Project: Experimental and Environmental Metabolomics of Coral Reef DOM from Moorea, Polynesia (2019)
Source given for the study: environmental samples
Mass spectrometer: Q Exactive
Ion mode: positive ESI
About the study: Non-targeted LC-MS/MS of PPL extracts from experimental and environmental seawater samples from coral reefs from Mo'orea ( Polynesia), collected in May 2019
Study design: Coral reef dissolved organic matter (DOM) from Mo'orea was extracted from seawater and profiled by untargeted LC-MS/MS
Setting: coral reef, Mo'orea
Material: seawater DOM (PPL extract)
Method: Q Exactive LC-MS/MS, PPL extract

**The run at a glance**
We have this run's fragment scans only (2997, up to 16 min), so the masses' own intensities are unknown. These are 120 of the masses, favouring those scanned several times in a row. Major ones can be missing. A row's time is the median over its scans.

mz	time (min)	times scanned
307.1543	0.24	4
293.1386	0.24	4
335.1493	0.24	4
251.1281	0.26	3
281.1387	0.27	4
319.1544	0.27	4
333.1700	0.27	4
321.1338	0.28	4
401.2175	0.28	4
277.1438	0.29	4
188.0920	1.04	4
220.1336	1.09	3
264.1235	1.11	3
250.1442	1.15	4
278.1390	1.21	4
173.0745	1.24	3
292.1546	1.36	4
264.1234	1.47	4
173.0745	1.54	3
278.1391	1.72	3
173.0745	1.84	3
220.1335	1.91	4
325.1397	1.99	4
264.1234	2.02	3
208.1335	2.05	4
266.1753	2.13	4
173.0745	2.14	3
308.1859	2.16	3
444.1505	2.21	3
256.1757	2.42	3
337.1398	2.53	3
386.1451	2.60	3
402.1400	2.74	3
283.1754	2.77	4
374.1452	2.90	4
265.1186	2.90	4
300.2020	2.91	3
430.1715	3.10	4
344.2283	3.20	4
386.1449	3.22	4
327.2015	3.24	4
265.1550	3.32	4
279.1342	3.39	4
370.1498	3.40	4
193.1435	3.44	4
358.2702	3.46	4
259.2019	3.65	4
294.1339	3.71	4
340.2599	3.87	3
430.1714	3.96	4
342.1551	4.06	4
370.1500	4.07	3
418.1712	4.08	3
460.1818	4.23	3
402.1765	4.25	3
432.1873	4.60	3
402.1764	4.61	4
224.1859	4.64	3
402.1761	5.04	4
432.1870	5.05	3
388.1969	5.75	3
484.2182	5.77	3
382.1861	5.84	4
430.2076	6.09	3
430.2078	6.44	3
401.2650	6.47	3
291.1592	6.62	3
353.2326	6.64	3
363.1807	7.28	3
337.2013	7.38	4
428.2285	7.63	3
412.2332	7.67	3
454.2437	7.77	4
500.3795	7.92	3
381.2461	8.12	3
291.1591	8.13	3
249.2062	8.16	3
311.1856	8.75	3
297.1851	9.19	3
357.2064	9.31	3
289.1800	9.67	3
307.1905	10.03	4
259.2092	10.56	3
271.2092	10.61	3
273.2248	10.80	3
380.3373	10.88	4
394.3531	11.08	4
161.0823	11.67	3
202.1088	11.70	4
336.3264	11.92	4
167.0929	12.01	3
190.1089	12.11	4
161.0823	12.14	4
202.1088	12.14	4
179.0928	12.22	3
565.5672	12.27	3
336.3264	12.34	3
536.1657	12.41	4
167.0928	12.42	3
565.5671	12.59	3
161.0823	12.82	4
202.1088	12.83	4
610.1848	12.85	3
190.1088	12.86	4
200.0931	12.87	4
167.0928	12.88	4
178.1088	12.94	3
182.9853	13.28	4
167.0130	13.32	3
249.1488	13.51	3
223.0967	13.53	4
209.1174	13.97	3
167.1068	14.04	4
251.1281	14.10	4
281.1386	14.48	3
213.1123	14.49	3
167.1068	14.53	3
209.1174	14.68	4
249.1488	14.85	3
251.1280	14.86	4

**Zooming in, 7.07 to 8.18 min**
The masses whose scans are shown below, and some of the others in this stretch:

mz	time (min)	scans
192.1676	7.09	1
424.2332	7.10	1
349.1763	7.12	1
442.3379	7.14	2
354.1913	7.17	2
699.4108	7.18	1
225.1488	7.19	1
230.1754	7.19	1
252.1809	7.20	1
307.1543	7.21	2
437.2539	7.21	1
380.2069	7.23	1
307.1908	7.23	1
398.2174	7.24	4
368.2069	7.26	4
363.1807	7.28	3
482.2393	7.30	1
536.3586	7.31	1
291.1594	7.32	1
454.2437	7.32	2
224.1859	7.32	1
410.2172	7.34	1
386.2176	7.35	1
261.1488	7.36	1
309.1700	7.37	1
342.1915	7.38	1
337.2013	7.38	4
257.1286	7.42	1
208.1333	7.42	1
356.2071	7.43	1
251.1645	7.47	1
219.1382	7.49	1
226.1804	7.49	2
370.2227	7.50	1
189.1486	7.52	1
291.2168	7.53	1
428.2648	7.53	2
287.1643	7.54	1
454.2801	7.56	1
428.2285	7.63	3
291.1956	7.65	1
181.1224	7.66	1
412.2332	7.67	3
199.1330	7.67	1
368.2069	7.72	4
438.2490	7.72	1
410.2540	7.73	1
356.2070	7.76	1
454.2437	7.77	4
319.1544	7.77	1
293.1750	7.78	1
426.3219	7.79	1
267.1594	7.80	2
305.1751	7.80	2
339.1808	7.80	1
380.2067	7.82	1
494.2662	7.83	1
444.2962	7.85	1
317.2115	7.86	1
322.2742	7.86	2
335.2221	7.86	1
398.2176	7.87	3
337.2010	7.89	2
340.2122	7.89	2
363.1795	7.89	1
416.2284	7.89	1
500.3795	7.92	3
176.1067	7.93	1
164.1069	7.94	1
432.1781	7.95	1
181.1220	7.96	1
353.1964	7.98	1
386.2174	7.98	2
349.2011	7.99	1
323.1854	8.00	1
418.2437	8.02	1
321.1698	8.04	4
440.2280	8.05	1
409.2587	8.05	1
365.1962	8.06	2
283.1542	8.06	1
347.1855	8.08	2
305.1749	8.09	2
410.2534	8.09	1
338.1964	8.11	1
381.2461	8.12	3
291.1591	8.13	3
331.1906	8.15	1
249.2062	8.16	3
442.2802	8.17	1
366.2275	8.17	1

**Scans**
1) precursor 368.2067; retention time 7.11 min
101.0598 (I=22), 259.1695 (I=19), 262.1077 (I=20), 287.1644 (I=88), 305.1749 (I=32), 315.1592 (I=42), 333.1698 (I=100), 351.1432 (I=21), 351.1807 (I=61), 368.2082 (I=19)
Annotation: Ion C19H30NO6+, likely [M+NH4]+ of C19H26O6; structure open.
Annotated peaks:
- 368.2082 precursor
- 351.1807 C19H27O6+ (loss of NH3)
- 333.1698 C19H25O5+ (loss of H2O + NH3)
- 315.1592 C19H23O4+ (loss of 2 H2O + NH3)
- 305.1749 C18H25O4+ (loss of CH5NO2)
- 287.1644 C18H23O3+
- 259.1695 C17H23O2+
- 101.0598 C5H9O2+

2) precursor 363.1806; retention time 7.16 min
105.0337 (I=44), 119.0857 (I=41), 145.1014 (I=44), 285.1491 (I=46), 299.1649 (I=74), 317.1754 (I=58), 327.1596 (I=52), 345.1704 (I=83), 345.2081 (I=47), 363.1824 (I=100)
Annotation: The ion is C20H27O6+.
Annotated peaks:
- 363.1824 precursor
- 345.1704 C20H25O5+ (loss of H2O)
- 327.1596 C20H23O4+ (loss of 2 H2O)
- 317.1754 C19H25O4+ (loss of CH2O2)
- 299.1649 C19H23O3+ (loss of CH2O2 + H2O)
- 285.1491 C18H21O3+ (loss of C2H6O3)
- 119.0857 C9H11+
- 105.0337 C7H5O+

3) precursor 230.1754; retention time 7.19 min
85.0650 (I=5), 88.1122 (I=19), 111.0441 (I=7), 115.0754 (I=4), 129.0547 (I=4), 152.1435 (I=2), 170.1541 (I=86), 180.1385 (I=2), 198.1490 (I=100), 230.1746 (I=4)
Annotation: Ion C12H24NO3+, likely [M+H]+ of C12H23NO3; structure open.
Annotated peaks:
- 230.1746 precursor
- 198.1490 C11H20NO2+ (loss of CH4O)
- 170.1541 C10H20NO+ (loss of C2H4O2)
- 111.0441 C6H7O2+
- 88.1122 C5H14N+
- 85.0650 C5H9O+

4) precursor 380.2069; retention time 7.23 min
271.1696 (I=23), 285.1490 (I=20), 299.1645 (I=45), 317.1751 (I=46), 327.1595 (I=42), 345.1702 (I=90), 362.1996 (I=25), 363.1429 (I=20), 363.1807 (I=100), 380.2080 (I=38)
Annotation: The ion is C20H30NO6+.
Annotated peaks:
- 380.2080 precursor
- 363.1807 C20H27O6+ (loss of NH3)
- 345.1702 C20H25O5+ (loss of H2O + NH3)
- 327.1595 C20H23O4+ (loss of 2 H2O + NH3)
- 317.1751 C19H25O4+ (loss of CH5NO2)
- 299.1645 C19H23O3+
- 285.1490 C18H21O3+
- 271.1696 C18H23O2+

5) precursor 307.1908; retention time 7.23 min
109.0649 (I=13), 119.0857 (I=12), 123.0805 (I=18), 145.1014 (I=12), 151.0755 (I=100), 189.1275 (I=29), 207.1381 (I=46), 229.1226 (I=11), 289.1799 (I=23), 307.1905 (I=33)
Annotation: The ion is C18H27O4+.
Annotated peaks:
- 307.1905 precursor
- 289.1799 C18H25O3+ (loss of H2O)
- 229.1226 C15H17O2+
- 207.1381 C13H19O2+
- 189.1275 C13H17O+
- 151.0755 C9H11O2+
- 123.0805 C8H11O+
- 119.0857 C9H11+
- 109.0649 C7H9O+

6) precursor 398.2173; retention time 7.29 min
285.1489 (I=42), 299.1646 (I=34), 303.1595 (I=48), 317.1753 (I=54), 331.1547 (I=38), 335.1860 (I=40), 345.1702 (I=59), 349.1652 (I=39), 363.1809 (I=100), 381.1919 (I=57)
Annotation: Ion C20H32NO7+, likely [M+NH4]+ of C20H28O7; structure open.
Annotated peaks:
- 381.1919 C20H29O7+ (loss of NH3)
- 363.1809 C20H27O6+ (loss of H2O + NH3)
- 349.1652 C19H25O6+
- 345.1702 C20H25O5+ (loss of 2 H2O + NH3)
- 335.1860 C19H27O5+ (loss of CH5NO2)
- 331.1547 C19H23O5+
- 317.1753 C19H25O4+
- 303.1595 C18H23O4+
- 299.1646 C19H23O3+
- 285.1489 C18H21O3+

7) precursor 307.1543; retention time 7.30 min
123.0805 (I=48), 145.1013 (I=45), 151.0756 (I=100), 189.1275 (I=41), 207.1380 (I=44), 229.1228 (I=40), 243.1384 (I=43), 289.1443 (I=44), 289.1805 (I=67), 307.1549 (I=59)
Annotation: The ion is C17H23O5+.
Annotated peaks:
- 307.1549 precursor
- 289.1443 C17H21O4+ (loss of H2O)
- 243.1384 C16H19O2+ (loss of CH2O2 + H2O)
- 229.1228 C15H17O2+ (loss of C2H6O3)
- 207.1380 C13H19O2+
- 189.1275 C13H17O+
- 151.0756 C9H11O2+
- 123.0805 C8H11O+

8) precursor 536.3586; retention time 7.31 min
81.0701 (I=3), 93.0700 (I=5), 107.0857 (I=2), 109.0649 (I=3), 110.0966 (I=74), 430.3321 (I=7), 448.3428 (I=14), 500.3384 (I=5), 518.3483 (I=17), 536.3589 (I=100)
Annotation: The ion is C30H50NO7+.
Annotated peaks:
- 536.3589 precursor
- 518.3483 C30H48NO6+ (loss of H2O)
- 500.3384 C30H46NO5+ (loss of 2 H2O)
- 448.3428 C27H46NO4+ (loss of C3H4O3)
- 430.3321 C27H44NO3+
- 110.0966 C7H12N+
- 109.0649 C7H9O+
- 93.0700 C7H9+
- 81.0701 C6H9+

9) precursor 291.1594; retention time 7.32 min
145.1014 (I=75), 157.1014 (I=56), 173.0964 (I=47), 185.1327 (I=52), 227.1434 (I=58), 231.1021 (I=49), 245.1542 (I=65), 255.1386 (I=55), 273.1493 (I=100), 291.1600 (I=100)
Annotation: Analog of parthenolide (C=C1C(=O)OC2C1CCC(C)=CCCC1(C)OC21); mass difference +42.0106, +C2H2O. Ion C17H23O4+, neutral C17H22O4. The link is tentative.
Annotated peaks:
- 291.1600 precursor
- 273.1493 C17H21O3+ (loss of H2O)
- 255.1386 C17H19O2+ (loss of 2 H2O)
- 245.1542 C16H21O2+ (loss of CH2O2)
- 231.1021 C14H15O3+ (loss of C3H8O)
- 227.1434 C16H19O+ (loss of CH2O2 + H2O)
- 185.1327 C14H17+
- 173.0964 C12H13O+
- 157.1014 C12H13+

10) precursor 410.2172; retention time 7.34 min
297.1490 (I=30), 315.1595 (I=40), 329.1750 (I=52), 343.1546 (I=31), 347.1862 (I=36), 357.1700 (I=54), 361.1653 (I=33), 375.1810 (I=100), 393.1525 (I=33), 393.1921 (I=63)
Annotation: Ion C21H32NO7+, likely [M+NH4]+ of C21H28O7; structure open.
Annotated peaks:
- 393.1921 C21H29O7+ (loss of NH3)
- 375.1810 C21H27O6+ (loss of H2O + NH3)
- 361.1653 C20H25O6+
- 357.1700 C21H25O5+ (loss of 2 H2O + NH3)
- 347.1862 C20H27O5+ (loss of CH5NO2)
- 343.1546 C20H23O5+
- 329.1750 C20H25O4+
- 315.1595 C19H23O4+
- 297.1490 C19H21O3+

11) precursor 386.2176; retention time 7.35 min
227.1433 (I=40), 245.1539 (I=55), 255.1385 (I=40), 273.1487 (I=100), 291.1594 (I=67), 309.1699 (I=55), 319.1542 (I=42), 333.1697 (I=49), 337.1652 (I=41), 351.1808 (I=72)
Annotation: Ion C19H32NO7+, likely [M+NH4]+ of C19H28O7; structure open.
Annotated peaks:
- 351.1808 C19H27O6+ (loss of H2O + NH3)
- 337.1652 C18H25O6+
- 333.1697 C19H25O5+ (loss of 2 H2O + NH3)
- 319.1542 C18H23O5+
- 309.1699 C17H25O5+ (loss of C2H7NO2)
- 291.1594 C17H23O4+
- 273.1487 C17H21O3+
- 255.1385 C17H19O2+
- 245.1539 C16H21O2+
- 227.1433 C16H19O+

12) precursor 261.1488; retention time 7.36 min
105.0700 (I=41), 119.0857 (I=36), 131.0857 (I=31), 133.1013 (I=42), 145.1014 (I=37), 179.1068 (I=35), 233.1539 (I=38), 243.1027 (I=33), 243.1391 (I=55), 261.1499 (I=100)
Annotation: The ion is C16H21O3+.
Annotated peaks:
- 261.1499 precursor
- 243.1391 C16H19O2+ (loss of H2O)
- 233.1539 C15H21O2+ (loss of CO)
- 179.1068 C11H15O2+ (loss of C5H6O)
- 131.0857 C10H11+
- 119.0857 C9H11+
- 105.0700 C8H9+

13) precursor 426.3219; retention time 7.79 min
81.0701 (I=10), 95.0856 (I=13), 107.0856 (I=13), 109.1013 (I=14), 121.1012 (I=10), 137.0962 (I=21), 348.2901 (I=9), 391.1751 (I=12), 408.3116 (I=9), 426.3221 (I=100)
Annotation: Best ion formula, uncertain: C24H44NO5+.
Annotated peaks:
- 426.3221 precursor
- 408.3116 C24H42NO4+ (loss of H2O)
- 348.2901 C22H38NO2+ (loss of C2H6O3)
- 137.0962 C9H13O+
- 109.1013 C8H13+
- 107.0856 C8H11+
- 95.0856 C7H11+
- 81.0701 C6H9+

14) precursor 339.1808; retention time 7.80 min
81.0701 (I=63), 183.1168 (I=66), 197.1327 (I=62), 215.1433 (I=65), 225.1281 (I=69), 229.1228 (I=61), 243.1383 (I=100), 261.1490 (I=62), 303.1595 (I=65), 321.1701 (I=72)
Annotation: The ion is C18H27O6+.
Annotated peaks:
- 321.1701 C18H25O5+ (loss of H2O)
- 303.1595 C18H23O4+ (loss of 2 H2O)
- 261.1490 C16H21O3+ (loss of C2H6O3)
- 243.1383 C16H19O2+
- 229.1228 C15H17O2+
- 225.1281 C16H17O+
- 215.1433 C15H19O+
- 197.1327 C15H17+
- 183.1168 C14H15+
- 81.0701 C6H9+

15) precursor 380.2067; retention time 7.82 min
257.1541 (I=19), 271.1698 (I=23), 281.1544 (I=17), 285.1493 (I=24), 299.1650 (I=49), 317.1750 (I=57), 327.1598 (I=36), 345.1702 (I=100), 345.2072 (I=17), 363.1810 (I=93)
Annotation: Ion C20H30NO6+, likely [M+NH4]+ of C20H26O6; structure open.
Annotated peaks:
- 363.1810 C20H27O6+ (loss of NH3)
- 345.1702 C20H25O5+ (loss of H2O + NH3)
- 327.1598 C20H23O4+ (loss of 2 H2O + NH3)
- 317.1750 C19H25O4+ (loss of CH5NO2)
- 299.1650 C19H23O3+
- 285.1493 C18H21O3+
- 281.1544 C19H21O2+
- 271.1698 C18H23O2+
- 257.1541 C17H21O2+

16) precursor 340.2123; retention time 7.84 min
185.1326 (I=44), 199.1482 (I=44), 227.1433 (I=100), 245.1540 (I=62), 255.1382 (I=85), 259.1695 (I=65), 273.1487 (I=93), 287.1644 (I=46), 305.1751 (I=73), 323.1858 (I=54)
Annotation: Ion C18H30NO5+, likely [M+NH4]+ of C18H26O5; structure open.
Annotated peaks:
- 323.1858 C18H27O5+ (loss of NH3)
- 305.1751 C18H25O4+ (loss of H2O + NH3)
- 287.1644 C18H23O3+ (loss of 2 H2O + NH3)
- 273.1487 C17H21O3+
- 259.1695 C17H23O2+
- 255.1382 C17H19O2+
- 245.1540 C16H21O2+
- 227.1433 C16H19O+
- 199.1482 C15H19+
- 185.1326 C14H17+

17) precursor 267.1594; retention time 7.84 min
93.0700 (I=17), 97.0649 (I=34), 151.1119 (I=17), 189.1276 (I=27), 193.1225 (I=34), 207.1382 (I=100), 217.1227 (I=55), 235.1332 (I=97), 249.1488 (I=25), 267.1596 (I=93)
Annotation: The ion is C15H23O4+.
Annotated peaks:
- 267.1596 precursor
- 249.1488 C15H21O3+ (loss of H2O)
- 235.1332 C14H19O3+ (loss of CH4O)
- 217.1227 C14H17O2+
- 207.1382 C13H19O2+ (loss of C2H4O2)
- 193.1225 C12H17O2+ (loss of C3H6O2)
- 189.1276 C13H17O+ (loss of C2H6O3)
- 151.1119 C10H15O+
- 97.0649 C6H9O+
- 93.0700 C7H9+

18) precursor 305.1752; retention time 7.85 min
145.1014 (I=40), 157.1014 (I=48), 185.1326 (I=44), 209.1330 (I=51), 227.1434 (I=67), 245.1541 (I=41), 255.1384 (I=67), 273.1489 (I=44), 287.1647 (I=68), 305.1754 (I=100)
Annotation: The ion is C18H25O4+.
Annotated peaks:
- 305.1754 precursor
- 287.1647 C18H23O3+ (loss of H2O)
- 273.1489 C17H21O3+ (loss of CH4O)
- 255.1384 C17H19O2+
- 245.1541 C16H21O2+ (loss of C2H4O2)
- 227.1434 C16H19O+ (loss of C2H6O3)
- 209.1330 C16H17+
- 185.1326 C14H17+
- 157.1014 C12H13+

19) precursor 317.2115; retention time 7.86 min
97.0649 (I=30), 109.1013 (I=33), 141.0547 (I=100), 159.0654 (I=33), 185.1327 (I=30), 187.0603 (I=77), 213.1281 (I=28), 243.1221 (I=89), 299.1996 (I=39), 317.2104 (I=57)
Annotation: The ion is C20H29O3+.
Annotated peaks:
- 317.2104 precursor
- 213.1281 C15H17O+
- 185.1327 C14H17+
- 141.0547 C7H9O3+
- 109.1013 C8H13+
- 97.0649 C6H9O+

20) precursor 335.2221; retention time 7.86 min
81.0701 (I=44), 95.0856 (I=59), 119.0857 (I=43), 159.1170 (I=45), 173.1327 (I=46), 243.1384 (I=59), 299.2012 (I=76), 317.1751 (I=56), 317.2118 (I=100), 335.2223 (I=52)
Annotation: The ion is C20H31O4+.
Annotated peaks:
- 335.2223 precursor
- 317.2118 C20H29O3+ (loss of H2O)
- 299.2012 C20H27O2+ (loss of 2 H2O)
- 173.1327 C13H17+
- 159.1170 C12H15+
- 119.0857 C9H11+
- 95.0856 C7H11+
- 81.0701 C6H9+

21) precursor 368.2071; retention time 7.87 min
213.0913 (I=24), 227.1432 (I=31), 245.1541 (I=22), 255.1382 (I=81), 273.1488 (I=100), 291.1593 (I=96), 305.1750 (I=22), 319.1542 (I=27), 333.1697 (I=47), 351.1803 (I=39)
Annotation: Ion C19H30NO6+, likely [M+NH4]+ of C19H26O6; structure open.
Annotated peaks:
- 351.1803 C19H27O6+ (loss of NH3)
- 333.1697 C19H25O5+ (loss of H2O + NH3)
- 319.1542 C18H23O5+
- 305.1750 C18H25O4+ (loss of CH5NO2)
- 291.1593 C17H23O4+ (loss of C2H7NO2)
- 273.1488 C17H21O3+
- 255.1382 C17H19O2+
- 245.1541 C16H21O2+
- 227.1432 C16H19O+

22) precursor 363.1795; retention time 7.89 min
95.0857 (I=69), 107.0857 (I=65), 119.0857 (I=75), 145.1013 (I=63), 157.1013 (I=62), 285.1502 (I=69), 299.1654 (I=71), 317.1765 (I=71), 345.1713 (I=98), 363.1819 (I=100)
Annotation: Appears at about the same time as scan 15, and the two masses fit one molecule, C20H26O6, as [M+NH4]+ there and [M+H]+ here. So this ion is probably C20H27O6+.
Annotated peaks:
- 363.1819 precursor
- 299.1654 C19H23O3+ (loss of CH2O2 + H2O)
- 157.1013 C12H13+
- 119.0857 C9H11+
- 107.0857 C8H11+
- 95.0857 C7H11+

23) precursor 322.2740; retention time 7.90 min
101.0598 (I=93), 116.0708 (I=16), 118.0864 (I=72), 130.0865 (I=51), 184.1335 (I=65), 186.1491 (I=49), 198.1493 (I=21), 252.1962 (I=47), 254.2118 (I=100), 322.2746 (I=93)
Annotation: Ion C20H36NO2+, likely [M+H]+ of C20H35NO2; structure open.
Annotated peaks:
- 322.2746 precursor
- 254.2118 C15H28NO2+ (loss of C5H8)
- 252.1962 C15H26NO2+ (loss of C5H10)
- 198.1493 C11H20NO2+
- 186.1491 C10H20NO2+
- 184.1335 C10H18NO2+
- 130.0865 C6H12NO2+
- 118.0864 C5H12NO2+
- 116.0708 C5H10NO2+
- 101.0598 C5H9O2+

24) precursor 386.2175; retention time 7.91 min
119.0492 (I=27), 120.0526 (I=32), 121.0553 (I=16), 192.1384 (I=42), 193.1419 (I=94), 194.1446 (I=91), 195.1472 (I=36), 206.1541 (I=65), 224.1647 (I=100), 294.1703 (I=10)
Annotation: The ion is C19H32NO7+. A better scan would help confirm this.

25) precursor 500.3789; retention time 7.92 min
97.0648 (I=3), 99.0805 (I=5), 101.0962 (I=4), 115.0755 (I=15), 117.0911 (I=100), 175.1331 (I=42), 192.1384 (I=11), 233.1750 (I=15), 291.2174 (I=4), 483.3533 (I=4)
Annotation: Likely PPG (8), CC(O)COC(C)COC(C)COC(C)COC(C)COC(C)COC(C)COC(C)CO (C24H50O9, [M+NH4]+).
Structure candidates for C24H50O9 [M+NH4]+, most likely first:
- PPG (8), CC(O)COC(C)COC(C)COC(C)COC(C)COC(C)COC(C)COC(C)CO, p=0.76
- OCCCOCCCOCCCOCCCOCCCOCCCOCCCOCCCO, p=0.05
- CC(O)COC(C)COC(C)COC(C)COCC(C)OCC(C)OCC(C)OCC(C)O, p=0.04
- none of these, p=0.15
Annotated peaks:
- 233.1750 C12H25O4+
- 192.1384 C12H18NO+
- 175.1331 C9H19O3+
- 117.0911 C6H13O2+
- 115.0755 C6H11O2+
- 99.0805 C6H11O+

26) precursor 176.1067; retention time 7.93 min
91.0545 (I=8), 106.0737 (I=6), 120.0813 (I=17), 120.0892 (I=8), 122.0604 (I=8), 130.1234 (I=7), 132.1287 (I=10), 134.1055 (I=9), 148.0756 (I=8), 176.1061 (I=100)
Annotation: Best ion formula, uncertain: C11H14NO+. A better scan would help confirm this.
Annotated peaks:
- 176.1061 precursor
- 148.0756 C9H10NO+ (loss of C2H4)
- 122.0604 C7H8NO+ (loss of C4H6)
- 120.0813 C8H10N+ (loss of C3H4O)
- 91.0545 C7H7+ (loss of C4H7NO)

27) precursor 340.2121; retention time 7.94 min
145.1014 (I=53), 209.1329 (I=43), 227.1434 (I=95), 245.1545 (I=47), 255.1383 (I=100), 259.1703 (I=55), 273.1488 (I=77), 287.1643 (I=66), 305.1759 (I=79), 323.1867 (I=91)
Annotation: The ion is C18H30NO5+.
Annotated peaks:
- 323.1867 C18H27O5+ (loss of NH3)
- 305.1759 C18H25O4+ (loss of H2O + NH3)
- 287.1643 C18H23O3+ (loss of 2 H2O + NH3)
- 273.1488 C17H21O3+
- 259.1703 C17H23O2+
- 255.1383 C17H19O2+
- 245.1545 C16H21O2+
- 227.1434 C16H19O+
- 209.1329 C16H17+

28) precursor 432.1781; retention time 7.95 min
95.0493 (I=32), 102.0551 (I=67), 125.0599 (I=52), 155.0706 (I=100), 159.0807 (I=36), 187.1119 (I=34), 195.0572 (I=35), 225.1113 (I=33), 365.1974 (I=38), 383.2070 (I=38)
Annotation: Small ions: 155.0706 C8H11O3+, 125.0599 C7H9O2+, 102.0551 C4H8NO2+, 95.0493 C6H7O+. Ranked ion formulas (unconfirmed): C20H31ClNO7+, score 0.09.

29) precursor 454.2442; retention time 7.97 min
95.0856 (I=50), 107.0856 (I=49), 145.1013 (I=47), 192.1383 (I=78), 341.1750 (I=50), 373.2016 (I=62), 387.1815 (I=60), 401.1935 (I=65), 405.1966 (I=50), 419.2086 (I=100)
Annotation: The ion is C23H36NO8+.
Annotated peaks:
- 387.1815 C22H27O6+
- 373.2016 C22H29O5+
- 341.1750 C21H25O4+
- 192.1383 C12H18NO+
- 107.0856 C8H11+
- 95.0856 C7H11+

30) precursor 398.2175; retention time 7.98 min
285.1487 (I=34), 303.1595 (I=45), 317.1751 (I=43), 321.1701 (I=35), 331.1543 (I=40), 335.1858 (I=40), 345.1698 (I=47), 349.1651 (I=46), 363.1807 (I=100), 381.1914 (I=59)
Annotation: Ion C20H32NO7+, likely [M+NH4]+ of C20H28O7; structure open.
Annotated peaks:
- 381.1914 C20H29O7+ (loss of NH3)
- 363.1807 C20H27O6+ (loss of H2O + NH3)
- 349.1651 C19H25O6+
- 345.1698 C20H25O5+ (loss of 2 H2O + NH3)
- 335.1858 C19H27O5+ (loss of CH5NO2)
- 331.1543 C19H23O5+
- 321.1701 C18H25O5+ (loss of C2H7NO2)
- 317.1751 C19H25O4+
- 303.1595 C18H23O4+
- 285.1487 C18H21O3+

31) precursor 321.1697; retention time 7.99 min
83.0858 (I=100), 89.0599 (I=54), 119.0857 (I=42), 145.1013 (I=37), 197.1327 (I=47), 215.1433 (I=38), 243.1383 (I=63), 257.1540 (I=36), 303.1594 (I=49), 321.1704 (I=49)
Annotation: The ion is C18H25O5+.
Annotated peaks:
- 321.1704 precursor
- 303.1594 C18H23O4+ (loss of H2O)
- 257.1540 C17H21O2+ (loss of CH2O2 + H2O)
- 243.1383 C16H19O2+ (loss of C2H6O3)
- 215.1433 C15H19O+
- 197.1327 C15H17+
- 119.0857 C9H11+
- 83.0858 C6H11+

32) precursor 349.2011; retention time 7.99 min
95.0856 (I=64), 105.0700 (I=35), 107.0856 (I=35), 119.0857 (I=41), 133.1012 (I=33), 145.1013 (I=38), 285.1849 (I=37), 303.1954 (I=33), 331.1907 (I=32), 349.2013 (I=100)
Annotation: Ion C20H29O5+, likely [M+H]+ of C20H28O5; structure open.
Annotated peaks:
- 349.2013 precursor
- 331.1907 C20H27O4+ (loss of H2O)
- 303.1954 C19H27O3+ (loss of CH2O2)
- 285.1849 C19H25O2+ (loss of CH2O2 + H2O)
- 119.0857 C9H11+
- 107.0856 C8H11+
- 105.0700 C8H9+
- 95.0856 C7H11+

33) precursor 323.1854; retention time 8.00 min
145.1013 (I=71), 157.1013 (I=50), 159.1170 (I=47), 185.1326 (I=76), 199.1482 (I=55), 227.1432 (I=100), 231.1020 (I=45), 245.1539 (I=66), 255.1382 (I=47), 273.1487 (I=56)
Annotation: The ion is C18H27O5+.
Annotated peaks:
- 273.1487 C17H21O3+
- 255.1382 C17H19O2+
- 245.1539 C16H21O2+ (loss of C2H6O3)
- 227.1432 C16H19O+
- 199.1482 C15H19+
- 185.1326 C14H17+
- 159.1170 C12H15+
- 157.1013 C12H13+

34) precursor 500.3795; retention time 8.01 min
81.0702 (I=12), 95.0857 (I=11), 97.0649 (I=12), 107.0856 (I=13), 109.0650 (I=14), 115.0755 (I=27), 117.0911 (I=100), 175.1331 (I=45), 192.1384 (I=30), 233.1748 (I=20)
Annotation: The ion is C24H54NO9+.
Annotated peaks:
- 233.1748 C12H25O4+
- 192.1384 C12H18NO+
- 175.1331 C9H19O3+
- 117.0911 C6H13O2+
- 115.0755 C6H11O2+
- 109.0650 C7H9O+
- 107.0856 C8H11+
- 97.0649 C6H9O+
- 95.0857 C7H11+
- 81.0702 C6H9+

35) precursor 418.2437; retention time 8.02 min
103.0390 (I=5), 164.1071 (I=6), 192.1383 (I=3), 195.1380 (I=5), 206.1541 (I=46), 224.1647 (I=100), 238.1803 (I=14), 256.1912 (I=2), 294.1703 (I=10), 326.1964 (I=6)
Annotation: Best ion formula, uncertain: C20H36NO8+.
Annotated peaks:
- 326.1964 C17H28NO5+ (loss of C3H8O3)
- 238.1803 C14H24NO2+
- 224.1647 C13H22NO2+
- 206.1541 C13H20NO+
- 195.1380 C12H19O2+
- 164.1071 C10H14NO+
- 103.0390 C4H7O3+

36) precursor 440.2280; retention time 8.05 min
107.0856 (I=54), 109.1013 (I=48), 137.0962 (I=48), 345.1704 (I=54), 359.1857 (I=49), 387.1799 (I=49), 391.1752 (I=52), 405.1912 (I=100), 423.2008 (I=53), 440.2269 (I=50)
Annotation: Ion C22H34NO8+, likely [M+NH4]+ of C22H30O8; structure open.
Annotated peaks:
- 440.2269 precursor
- 423.2008 C22H31O8+ (loss of NH3)
- 405.1912 C22H29O7+ (loss of H2O + NH3)
- 391.1752 C21H27O7+
- 387.1799 C22H27O6+ (loss of 2 H2O + NH3)
- 359.1857 C21H27O5+
- 345.1704 C20H25O5+
- 137.0962 C9H13O+
- 109.1013 C8H13+
- 107.0856 C8H11+

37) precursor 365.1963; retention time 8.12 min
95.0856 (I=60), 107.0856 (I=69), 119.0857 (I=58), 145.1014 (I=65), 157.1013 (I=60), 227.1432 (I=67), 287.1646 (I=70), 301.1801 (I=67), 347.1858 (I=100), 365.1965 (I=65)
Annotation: The ion is C20H29O6+.
Annotated peaks:
- 365.1965 precursor
- 347.1858 C20H27O5+ (loss of H2O)
- 301.1801 C19H25O3+ (loss of CH2O2 + H2O)
- 287.1646 C18H23O3+ (loss of C2H6O3)
- 227.1432 C16H19O+
- 157.1013 C12H13+
- 119.0857 C9H11+
- 107.0856 C8H11+
- 95.0856 C7H11+

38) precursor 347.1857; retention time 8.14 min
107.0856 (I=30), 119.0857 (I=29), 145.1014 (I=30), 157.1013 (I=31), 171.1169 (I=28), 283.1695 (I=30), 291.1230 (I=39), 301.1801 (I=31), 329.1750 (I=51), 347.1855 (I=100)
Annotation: The ion is C20H27O5+.
Annotated peaks:
- 347.1855 precursor
- 329.1750 C20H25O4+ (loss of H2O)
- 301.1801 C19H25O3+ (loss of CH2O2)
- 291.1230 C16H19O5+ (loss of C4H8)
- 283.1695 C19H23O2+ (loss of CH2O2 + H2O)
- 171.1169 C13H15+
- 157.1013 C12H13+
- 119.0857 C9H11+
- 107.0856 C8H11+

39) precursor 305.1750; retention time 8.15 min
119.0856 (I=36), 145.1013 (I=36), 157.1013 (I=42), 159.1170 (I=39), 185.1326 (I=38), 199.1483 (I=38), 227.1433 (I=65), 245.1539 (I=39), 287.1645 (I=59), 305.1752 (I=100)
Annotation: The ion is C18H25O4+.
Annotated peaks:
- 305.1752 precursor
- 287.1645 C18H23O3+ (loss of H2O)
- 245.1539 C16H21O2+ (loss of C2H4O2)
- 227.1433 C16H19O+ (loss of C2H6O3)
- 199.1483 C15H19+
- 185.1326 C14H17+
- 159.1170 C12H15+
- 157.1013 C12H13+
- 119.0856 C9H11+

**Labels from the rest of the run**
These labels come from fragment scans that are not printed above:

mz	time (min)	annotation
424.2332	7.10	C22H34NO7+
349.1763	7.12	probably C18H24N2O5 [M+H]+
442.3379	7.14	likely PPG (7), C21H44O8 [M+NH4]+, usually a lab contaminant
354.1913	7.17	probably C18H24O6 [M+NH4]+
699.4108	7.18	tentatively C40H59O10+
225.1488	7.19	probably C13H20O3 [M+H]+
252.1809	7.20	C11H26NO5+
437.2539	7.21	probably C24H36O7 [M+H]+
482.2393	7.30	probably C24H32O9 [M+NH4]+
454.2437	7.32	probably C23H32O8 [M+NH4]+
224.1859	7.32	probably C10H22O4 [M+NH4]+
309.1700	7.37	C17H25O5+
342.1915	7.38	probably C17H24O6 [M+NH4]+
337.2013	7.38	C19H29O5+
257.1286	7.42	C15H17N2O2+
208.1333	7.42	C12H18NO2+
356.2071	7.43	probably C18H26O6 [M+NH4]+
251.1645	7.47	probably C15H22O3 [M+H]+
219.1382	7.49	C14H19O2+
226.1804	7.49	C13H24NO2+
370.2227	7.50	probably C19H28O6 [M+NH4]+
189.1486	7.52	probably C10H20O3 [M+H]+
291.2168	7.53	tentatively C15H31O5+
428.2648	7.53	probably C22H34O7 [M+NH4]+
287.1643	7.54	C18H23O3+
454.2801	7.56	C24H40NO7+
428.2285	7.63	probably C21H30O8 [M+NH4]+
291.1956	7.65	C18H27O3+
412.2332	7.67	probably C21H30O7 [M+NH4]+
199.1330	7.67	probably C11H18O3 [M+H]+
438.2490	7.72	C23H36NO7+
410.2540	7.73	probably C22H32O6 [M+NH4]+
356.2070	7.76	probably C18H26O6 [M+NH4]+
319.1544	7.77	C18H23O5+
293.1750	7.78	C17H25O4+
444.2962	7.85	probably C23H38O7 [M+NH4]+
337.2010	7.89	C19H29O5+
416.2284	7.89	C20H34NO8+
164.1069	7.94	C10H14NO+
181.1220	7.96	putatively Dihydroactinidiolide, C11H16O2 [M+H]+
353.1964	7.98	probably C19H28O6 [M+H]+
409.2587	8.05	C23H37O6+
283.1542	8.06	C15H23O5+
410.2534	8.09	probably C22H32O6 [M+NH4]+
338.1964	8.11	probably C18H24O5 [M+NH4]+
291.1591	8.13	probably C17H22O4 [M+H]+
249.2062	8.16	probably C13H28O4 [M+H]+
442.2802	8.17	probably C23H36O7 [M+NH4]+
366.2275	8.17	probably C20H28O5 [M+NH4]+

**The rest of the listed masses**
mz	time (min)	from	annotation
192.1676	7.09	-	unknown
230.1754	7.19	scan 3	probably C12H23NO3 [M+H]+
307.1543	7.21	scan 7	C17H23O5+
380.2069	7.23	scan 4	C20H30NO6+
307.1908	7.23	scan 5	C18H27O4+
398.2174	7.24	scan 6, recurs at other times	probably C20H28O7 [M+NH4]+ (perhaps background, or a peak's tail)
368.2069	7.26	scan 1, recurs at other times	probably C19H26O6 [M+NH4]+ (perhaps background, or a peak's tail)
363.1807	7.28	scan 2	C20H27O6+
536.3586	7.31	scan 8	C30H50NO7+
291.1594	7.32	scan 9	C17H23O4+
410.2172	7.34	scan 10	probably C21H28O7 [M+NH4]+
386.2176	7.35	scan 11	probably C19H28O7 [M+NH4]+
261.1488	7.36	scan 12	C16H21O3+
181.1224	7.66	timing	probably [M+H-H2O]+ of the molecule that gives 199.1330 (C11H18O3)
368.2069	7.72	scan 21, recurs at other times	probably C19H26O6 [M+NH4]+ (perhaps background, or a peak's tail)
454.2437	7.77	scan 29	C23H36NO8+
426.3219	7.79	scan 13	tentatively C24H44NO5+
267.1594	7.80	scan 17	C15H23O4+
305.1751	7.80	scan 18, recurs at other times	C18H25O4+ (perhaps background, or a peak's tail)
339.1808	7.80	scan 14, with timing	probably [M+H]+ of the molecule that gives 356.2070 (C18H26O6)
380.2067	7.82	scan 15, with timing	probably [M+NH4]+ of the molecule that gives 363.1795 (C20H26O6)
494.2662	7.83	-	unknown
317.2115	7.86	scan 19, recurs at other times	C20H29O3+ (perhaps background, or a peak's tail)
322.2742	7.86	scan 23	probably C20H35NO2 [M+H]+
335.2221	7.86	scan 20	C20H31O4+
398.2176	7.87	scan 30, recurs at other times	probably C20H28O7 [M+NH4]+ (perhaps background, or a peak's tail)
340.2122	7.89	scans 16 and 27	probably C18H26O5 [M+NH4]+
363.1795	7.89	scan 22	probably C20H26O6 [M+H]+
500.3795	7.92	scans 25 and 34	likely PPG (8), C24H50O9 [M+NH4]+, usually a lab contaminant
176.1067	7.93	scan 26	tentatively C11H14NO+
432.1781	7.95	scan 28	unknown
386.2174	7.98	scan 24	probably C19H32NO7+
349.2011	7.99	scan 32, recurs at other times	probably C20H28O5 [M+H]+ (perhaps background, or a peak's tail)
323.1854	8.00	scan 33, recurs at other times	C18H27O5+ (perhaps background, or a peak's tail)
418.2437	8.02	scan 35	tentatively C20H36NO8+
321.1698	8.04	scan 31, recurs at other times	C18H25O5+ (perhaps background, or a peak's tail)
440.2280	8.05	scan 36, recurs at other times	probably C22H30O8 [M+NH4]+ (perhaps background, or a peak's tail)
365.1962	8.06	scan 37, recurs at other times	C20H29O6+ (perhaps background, or a peak's tail)
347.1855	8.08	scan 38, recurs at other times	C20H27O5+ (perhaps background, or a peak's tail)
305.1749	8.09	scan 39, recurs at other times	C18H25O4+ (perhaps background, or a peak's tail)
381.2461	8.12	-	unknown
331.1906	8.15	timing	probably [M+H-H2O]+ of the molecule that gives 366.2275 (C20H28O5)

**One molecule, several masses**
- At 7.67 min, 2 masses probably come from one molecule, C11H18O3: 199.1330 [M+H]+ and 181.1224 [M+H-H2O]+.
- At 7.76 min, 2 masses probably come from one molecule, C18H26O6: 356.2070 [M+NH4]+ and 339.1808 [M+H]+.
- At 7.89 min, 2 masses probably come from one molecule, C20H26O6: 363.1795 [M+H]+ and 380.2067 [M+NH4]+.
- At 8.17 min, 2 masses probably come from one molecule, C20H28O5: 366.2275 [M+NH4]+ and 331.1906 [M+H-H2O]+.